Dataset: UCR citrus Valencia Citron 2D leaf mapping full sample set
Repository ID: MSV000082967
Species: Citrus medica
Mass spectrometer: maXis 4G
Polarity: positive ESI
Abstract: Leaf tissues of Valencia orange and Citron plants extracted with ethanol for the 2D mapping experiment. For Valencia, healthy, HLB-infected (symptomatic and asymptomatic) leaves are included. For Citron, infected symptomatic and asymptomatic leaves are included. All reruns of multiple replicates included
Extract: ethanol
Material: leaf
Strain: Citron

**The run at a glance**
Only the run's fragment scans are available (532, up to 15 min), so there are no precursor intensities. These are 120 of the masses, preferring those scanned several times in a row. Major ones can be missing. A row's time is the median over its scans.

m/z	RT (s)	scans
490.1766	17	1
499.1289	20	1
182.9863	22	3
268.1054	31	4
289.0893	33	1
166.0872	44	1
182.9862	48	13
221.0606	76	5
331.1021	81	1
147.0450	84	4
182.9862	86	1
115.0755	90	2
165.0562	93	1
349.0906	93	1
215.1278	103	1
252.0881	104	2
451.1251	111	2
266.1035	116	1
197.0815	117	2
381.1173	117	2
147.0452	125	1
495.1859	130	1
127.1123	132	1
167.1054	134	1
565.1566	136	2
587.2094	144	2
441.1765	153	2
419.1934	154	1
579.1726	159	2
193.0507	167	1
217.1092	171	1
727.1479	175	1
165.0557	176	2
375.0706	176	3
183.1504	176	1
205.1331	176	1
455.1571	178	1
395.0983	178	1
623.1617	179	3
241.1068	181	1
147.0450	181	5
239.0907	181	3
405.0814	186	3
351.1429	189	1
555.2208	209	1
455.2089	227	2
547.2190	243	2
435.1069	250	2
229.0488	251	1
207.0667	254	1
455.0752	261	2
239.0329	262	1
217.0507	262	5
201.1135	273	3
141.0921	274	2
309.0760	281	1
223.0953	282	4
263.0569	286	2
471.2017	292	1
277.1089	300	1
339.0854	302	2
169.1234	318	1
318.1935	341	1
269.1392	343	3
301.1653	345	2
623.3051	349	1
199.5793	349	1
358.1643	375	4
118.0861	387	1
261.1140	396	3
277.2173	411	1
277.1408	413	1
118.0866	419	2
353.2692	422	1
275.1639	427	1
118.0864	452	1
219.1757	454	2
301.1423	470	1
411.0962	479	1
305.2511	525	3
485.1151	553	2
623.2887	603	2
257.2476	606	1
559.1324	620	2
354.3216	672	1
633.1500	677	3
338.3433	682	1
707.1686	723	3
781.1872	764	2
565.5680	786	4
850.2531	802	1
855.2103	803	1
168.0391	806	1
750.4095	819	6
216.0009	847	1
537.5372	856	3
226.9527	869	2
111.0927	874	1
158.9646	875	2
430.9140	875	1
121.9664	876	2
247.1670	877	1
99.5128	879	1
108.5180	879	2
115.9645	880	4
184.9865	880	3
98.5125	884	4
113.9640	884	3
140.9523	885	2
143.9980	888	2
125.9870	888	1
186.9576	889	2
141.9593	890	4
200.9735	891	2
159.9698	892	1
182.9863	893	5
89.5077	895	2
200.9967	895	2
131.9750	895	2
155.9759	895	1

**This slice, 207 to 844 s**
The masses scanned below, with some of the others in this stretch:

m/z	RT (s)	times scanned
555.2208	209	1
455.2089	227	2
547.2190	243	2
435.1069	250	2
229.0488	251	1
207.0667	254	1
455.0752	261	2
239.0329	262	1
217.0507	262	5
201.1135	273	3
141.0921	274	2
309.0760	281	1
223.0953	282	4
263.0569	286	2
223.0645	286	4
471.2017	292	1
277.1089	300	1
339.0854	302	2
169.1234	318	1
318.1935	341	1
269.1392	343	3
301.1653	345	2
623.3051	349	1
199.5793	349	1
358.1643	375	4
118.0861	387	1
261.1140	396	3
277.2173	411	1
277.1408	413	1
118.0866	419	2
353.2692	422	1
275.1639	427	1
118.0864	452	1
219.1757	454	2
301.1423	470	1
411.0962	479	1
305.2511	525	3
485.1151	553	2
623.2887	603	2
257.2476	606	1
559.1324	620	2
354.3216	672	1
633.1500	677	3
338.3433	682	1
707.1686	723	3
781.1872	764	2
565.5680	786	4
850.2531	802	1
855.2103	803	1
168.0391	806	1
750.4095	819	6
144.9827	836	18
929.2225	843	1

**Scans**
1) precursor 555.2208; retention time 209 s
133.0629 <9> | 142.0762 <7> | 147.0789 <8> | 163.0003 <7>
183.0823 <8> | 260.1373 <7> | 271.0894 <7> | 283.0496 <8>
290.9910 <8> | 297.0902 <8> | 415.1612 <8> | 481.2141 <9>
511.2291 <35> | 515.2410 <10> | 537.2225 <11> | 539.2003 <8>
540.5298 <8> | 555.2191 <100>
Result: Best ion formula, uncertain: C28H36NaO10+. Confidence 0.53.
Fragment ions: 133.0629 C7H10NaO+; 163.0003 C6H4NaO4+; 415.1612 C19H27O10+; 511.2291 C27H36NaO8+ loss of CO2; 555.2191 precursor

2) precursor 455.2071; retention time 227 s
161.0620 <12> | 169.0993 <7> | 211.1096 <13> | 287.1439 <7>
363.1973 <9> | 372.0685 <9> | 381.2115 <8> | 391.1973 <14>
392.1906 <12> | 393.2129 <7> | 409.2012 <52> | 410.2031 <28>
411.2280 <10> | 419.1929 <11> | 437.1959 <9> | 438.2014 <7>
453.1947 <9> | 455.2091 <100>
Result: Best ion formula, uncertain: C26H31O7+. This scan alone may not settle the call.

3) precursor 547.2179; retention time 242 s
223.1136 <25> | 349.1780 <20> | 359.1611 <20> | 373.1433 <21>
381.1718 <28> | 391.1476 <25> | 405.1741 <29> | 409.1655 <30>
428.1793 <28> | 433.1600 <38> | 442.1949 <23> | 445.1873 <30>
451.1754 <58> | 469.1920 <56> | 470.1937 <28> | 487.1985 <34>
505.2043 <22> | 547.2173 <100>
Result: Best ion formula, uncertain: C28H35O11+. Confidence 0.55.
Structure candidates for C28H34O11 [M+H]+, most likely first: CC(=O)OC1C(C)(C)C2CC(=O)OCC23C2CCC4(C)C(c5ccoc5)OC(=O)CC4(O)C24CC1(O)C3(O)O4 (0.19); other (0.81)
Fragment ions: 349.1780 C23H25O3+; 405.1741 C18H29O10+; 409.1655 C24H25O6+; 433.1600 C26H25O6+; 445.1873 C24H29O8+; 451.1754 C26H27O7+; 487.1985 C26H31O9+ loss of C2H4O2; 505.2043 C26H33O10+ loss of C2H2O; 547.2173 precursor

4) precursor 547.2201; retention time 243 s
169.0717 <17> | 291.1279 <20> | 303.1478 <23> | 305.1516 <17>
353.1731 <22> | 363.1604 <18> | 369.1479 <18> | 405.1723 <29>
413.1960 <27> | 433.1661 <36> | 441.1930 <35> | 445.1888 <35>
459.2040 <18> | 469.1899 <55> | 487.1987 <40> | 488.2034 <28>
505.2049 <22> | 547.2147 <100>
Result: Best ion formula, uncertain: C28H35O11+. This scan alone may not settle the call. Confidence 0.81.
Fragment ions: 305.1516 C21H21O2+; 353.1731 C22H25O4+; 363.1604 C23H23O4+; 369.1479 C25H21O3+; 405.1723 C18H29O10+; 413.1960 C24H29O6+; 441.1930 C25H29O7+; 459.2040 C25H31O8+ loss of C3H4O3; 487.1987 C26H31O9+ loss of C2H4O2; 505.2049 C26H33O10+ loss of C2H2O; 547.2147 precursor

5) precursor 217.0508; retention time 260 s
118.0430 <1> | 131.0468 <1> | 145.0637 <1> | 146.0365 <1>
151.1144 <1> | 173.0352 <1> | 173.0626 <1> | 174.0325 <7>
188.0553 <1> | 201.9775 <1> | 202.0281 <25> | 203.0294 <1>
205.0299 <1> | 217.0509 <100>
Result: Ion formula C12H9O4+; adduct and structure open. This scan alone may not settle the call.

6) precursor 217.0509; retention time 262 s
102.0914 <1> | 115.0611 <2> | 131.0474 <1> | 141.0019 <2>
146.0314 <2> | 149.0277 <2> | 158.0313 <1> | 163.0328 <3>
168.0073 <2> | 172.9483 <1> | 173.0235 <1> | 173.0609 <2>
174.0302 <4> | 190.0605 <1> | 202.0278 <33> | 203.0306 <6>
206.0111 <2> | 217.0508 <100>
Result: Ion formula C12H9O4+; adduct and structure open. This scan alone may not settle the call.

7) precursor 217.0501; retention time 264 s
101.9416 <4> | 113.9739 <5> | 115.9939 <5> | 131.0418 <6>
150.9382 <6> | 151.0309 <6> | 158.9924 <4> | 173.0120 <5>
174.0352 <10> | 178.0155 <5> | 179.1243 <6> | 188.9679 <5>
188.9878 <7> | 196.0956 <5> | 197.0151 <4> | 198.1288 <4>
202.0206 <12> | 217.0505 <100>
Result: Ion formula C12H9O4+; adduct and structure open. This scan alone may not settle the call.

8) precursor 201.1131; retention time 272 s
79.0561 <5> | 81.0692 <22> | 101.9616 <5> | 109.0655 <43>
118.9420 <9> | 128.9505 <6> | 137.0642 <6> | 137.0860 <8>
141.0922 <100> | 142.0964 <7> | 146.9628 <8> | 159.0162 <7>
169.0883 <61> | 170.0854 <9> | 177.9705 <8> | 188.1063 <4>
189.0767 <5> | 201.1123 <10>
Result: Ion formula C10H17O4+; adduct and structure open. This scan alone may not settle the call.

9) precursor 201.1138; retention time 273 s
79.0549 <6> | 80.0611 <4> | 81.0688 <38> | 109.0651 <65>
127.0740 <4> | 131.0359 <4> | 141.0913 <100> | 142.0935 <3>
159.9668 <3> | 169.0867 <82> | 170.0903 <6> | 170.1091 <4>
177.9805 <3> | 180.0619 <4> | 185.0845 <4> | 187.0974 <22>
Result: Likely formula C10H16O4 ([M+H]+, ion C10H17O4+). Confidence 0.72.
Structure candidates for C10H16O4 [M+H]+, most likely first: dimethyl cyclohexanedicarboxylate, COC(=O)C1CCC(C(=O)OC)CC1 (0.22); dimethyl 2-methyl-5-methylidenehexanedioate, C=C(CCC(C)C(=O)OC)C(=O)OC (0.06); other (0.72)
Fragment ions: 79.0549 C6H7+; 81.0688 C6H9+; 109.0651 C7H9O+ loss of C3H8O3; 141.0913 C8H13O2+ loss of C2H4O2; 169.0867 C9H13O3+ loss of CH4O; 187.0974 C9H15O4+ loss of CH2

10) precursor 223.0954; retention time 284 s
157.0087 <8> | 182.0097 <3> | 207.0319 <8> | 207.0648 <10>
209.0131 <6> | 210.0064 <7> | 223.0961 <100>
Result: Reads as siloxane background ion. This scan alone may not settle the call. Confidence 0.93.

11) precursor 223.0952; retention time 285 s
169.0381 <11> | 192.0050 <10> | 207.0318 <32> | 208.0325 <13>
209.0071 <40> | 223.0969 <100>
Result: Reads as siloxane background ion. This scan alone may not settle the call. Confidence 0.93.

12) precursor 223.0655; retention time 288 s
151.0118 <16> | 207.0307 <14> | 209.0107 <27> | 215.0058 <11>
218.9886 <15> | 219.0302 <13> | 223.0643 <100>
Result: Reads as siloxane background ion. This scan alone may not settle the call. Confidence 0.93.

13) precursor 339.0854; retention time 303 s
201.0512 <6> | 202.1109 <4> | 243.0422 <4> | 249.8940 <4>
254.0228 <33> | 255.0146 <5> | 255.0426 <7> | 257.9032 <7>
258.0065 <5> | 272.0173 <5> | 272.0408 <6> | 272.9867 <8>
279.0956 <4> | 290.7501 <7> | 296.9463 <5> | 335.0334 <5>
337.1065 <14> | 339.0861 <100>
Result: Ion formula C17H16NaO6+; adduct and structure open. This scan alone may not settle the call.

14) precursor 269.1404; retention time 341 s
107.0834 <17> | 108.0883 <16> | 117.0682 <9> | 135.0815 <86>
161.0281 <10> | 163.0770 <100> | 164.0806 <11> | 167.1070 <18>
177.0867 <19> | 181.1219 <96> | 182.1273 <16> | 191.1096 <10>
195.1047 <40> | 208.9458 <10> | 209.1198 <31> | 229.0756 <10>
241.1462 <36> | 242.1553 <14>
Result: Ion formula C14H21O5+; adduct and structure open. This scan alone may not settle the call. Some main peaks are unassigned, so the spectrum may be mixed.

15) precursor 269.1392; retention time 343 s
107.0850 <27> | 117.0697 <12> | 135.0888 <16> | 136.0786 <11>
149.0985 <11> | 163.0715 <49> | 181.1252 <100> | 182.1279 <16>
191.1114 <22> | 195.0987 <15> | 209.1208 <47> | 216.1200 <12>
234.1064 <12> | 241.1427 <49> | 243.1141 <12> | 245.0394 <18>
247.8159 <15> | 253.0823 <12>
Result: Ion formula C14H21O5+; adduct and structure open. This scan alone may not settle the call. Some main peaks are unassigned, so the spectrum may be mixed.

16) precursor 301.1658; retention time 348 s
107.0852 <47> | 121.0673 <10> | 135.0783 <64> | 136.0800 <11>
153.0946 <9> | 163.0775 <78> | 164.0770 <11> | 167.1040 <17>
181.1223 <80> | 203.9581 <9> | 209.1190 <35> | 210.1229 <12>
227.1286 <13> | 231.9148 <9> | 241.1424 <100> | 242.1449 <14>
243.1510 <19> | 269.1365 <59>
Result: Best ion formula, uncertain: C15H25O6+. This ion alone may not settle the call. Confidence 0.62.
Fragment ions: 107.0852 C8H11+; 181.1223 C11H17O2+; 227.1286 C12H19O4+ loss of C3H6O2; 241.1424 C13H21O4+ loss of C2H4O2; 269.1365 C14H21O5+ loss of CH4O

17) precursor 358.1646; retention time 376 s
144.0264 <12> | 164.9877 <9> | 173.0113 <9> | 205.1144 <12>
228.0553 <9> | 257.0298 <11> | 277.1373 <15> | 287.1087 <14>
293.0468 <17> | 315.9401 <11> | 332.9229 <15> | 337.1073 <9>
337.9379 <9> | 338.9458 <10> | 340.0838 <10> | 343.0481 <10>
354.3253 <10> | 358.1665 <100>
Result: Best ion formula, uncertain: C20H24NO5+.

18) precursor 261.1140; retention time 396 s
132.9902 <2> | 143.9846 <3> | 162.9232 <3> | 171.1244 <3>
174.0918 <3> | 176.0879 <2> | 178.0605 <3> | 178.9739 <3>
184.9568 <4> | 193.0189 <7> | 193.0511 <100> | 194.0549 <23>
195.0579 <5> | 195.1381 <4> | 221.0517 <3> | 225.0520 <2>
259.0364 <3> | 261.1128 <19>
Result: Ion formula C15H17O4+; adduct and structure open. This scan alone may not settle the call.

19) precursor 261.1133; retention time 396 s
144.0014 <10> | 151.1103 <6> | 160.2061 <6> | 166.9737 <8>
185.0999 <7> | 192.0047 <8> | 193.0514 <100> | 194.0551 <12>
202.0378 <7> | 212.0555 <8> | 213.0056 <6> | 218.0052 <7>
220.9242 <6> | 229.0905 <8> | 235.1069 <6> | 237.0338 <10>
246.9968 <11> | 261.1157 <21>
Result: Ion formula C15H17O4+; adduct and structure open. This scan alone may not settle the call.

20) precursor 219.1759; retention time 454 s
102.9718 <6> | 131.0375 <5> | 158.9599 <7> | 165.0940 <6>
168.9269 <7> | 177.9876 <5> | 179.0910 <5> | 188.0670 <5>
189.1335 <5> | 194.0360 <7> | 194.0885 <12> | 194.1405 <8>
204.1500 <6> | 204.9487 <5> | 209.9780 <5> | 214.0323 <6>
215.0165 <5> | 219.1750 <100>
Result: Best ion formula, uncertain: C15H23O+. This scan alone may not settle the call.

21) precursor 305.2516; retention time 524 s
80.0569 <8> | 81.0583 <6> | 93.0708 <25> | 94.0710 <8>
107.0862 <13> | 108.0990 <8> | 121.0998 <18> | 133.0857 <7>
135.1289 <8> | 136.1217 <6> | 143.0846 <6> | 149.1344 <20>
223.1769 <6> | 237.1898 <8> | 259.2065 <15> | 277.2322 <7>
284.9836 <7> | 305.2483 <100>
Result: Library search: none. Formula: undetermined. Precursor loses C5H8 to 237.1898.

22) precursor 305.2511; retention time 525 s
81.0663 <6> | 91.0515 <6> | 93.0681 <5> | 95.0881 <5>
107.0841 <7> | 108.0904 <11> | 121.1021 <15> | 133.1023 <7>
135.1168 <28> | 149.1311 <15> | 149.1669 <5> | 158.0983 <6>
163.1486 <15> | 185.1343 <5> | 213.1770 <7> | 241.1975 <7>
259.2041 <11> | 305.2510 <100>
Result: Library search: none. Formula: undetermined.

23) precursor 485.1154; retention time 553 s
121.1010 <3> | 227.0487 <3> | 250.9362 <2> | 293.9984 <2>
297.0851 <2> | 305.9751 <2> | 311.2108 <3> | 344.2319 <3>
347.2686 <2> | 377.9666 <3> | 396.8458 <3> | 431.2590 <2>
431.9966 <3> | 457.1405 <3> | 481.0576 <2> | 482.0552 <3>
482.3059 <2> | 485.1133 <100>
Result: Best ion formula, uncertain: C23H21F3N2NaO3S+. This ion alone may not settle the call.

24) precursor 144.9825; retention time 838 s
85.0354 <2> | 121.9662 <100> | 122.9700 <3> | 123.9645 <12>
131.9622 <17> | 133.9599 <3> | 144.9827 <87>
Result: Reads as inorganic or metal-containing ion. Confidence 0.80.

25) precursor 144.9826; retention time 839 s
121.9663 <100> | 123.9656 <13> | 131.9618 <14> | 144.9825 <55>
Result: Reads as inorganic or metal-containing ion. This scan alone may not settle the call. Confidence 0.78.

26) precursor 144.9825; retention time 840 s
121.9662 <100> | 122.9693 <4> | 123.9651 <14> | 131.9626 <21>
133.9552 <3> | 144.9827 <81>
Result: Reads as inorganic or metal-containing ion. Confidence 0.80.

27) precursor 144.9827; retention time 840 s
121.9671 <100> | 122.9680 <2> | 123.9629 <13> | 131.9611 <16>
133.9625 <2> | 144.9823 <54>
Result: Reads as inorganic or metal-containing ion. Confidence 0.80.

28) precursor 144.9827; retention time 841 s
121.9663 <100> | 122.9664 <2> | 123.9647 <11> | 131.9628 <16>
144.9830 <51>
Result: Reads as inorganic or metal-containing ion. This scan alone may not settle the call. Confidence 0.78.

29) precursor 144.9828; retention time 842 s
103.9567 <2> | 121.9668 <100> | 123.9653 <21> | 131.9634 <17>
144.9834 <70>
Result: Reads as inorganic or metal-containing ion. Confidence 0.80.

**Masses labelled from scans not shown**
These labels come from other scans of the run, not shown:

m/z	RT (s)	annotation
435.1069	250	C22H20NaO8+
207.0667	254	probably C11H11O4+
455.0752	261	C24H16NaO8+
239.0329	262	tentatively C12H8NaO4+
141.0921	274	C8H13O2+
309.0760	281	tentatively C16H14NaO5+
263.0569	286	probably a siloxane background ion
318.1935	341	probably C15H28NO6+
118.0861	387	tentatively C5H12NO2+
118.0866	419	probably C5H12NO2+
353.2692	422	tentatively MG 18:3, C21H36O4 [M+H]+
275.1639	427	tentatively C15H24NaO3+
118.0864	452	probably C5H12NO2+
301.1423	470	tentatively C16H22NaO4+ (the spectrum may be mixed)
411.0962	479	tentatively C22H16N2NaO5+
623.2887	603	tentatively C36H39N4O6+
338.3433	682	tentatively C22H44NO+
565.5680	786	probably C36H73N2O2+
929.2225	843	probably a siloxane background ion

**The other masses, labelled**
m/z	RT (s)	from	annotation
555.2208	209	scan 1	tentatively C28H36NaO10+
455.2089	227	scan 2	tentatively C26H31O7+
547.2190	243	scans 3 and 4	tentatively C28H35O11+
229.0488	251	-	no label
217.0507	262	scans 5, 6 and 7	probably C12H9O4+
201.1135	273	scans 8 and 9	probably C10H16O4 [M+H]+
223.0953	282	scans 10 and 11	probably a siloxane background ion
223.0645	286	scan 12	probably a siloxane background ion
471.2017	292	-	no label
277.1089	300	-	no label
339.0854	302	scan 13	probably C17H16NaO6+
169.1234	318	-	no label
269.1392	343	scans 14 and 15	probably C14H21O5+ (the spectrum may be mixed)
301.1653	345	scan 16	tentatively C15H25O6+
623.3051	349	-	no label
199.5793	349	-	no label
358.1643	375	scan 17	tentatively C20H24NO5+
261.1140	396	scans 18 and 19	probably C15H17O4+
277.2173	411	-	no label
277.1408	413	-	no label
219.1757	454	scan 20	tentatively C15H23O+
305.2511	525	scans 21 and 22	no label
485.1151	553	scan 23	tentatively C23H21F3N2NaO3S+
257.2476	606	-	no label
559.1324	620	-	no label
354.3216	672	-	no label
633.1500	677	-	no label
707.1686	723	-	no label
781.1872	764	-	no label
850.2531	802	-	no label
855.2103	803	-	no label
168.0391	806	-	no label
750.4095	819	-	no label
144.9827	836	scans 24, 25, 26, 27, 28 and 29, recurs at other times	probably an inorganic or metal-containing ion (perhaps background, or a peak's tail)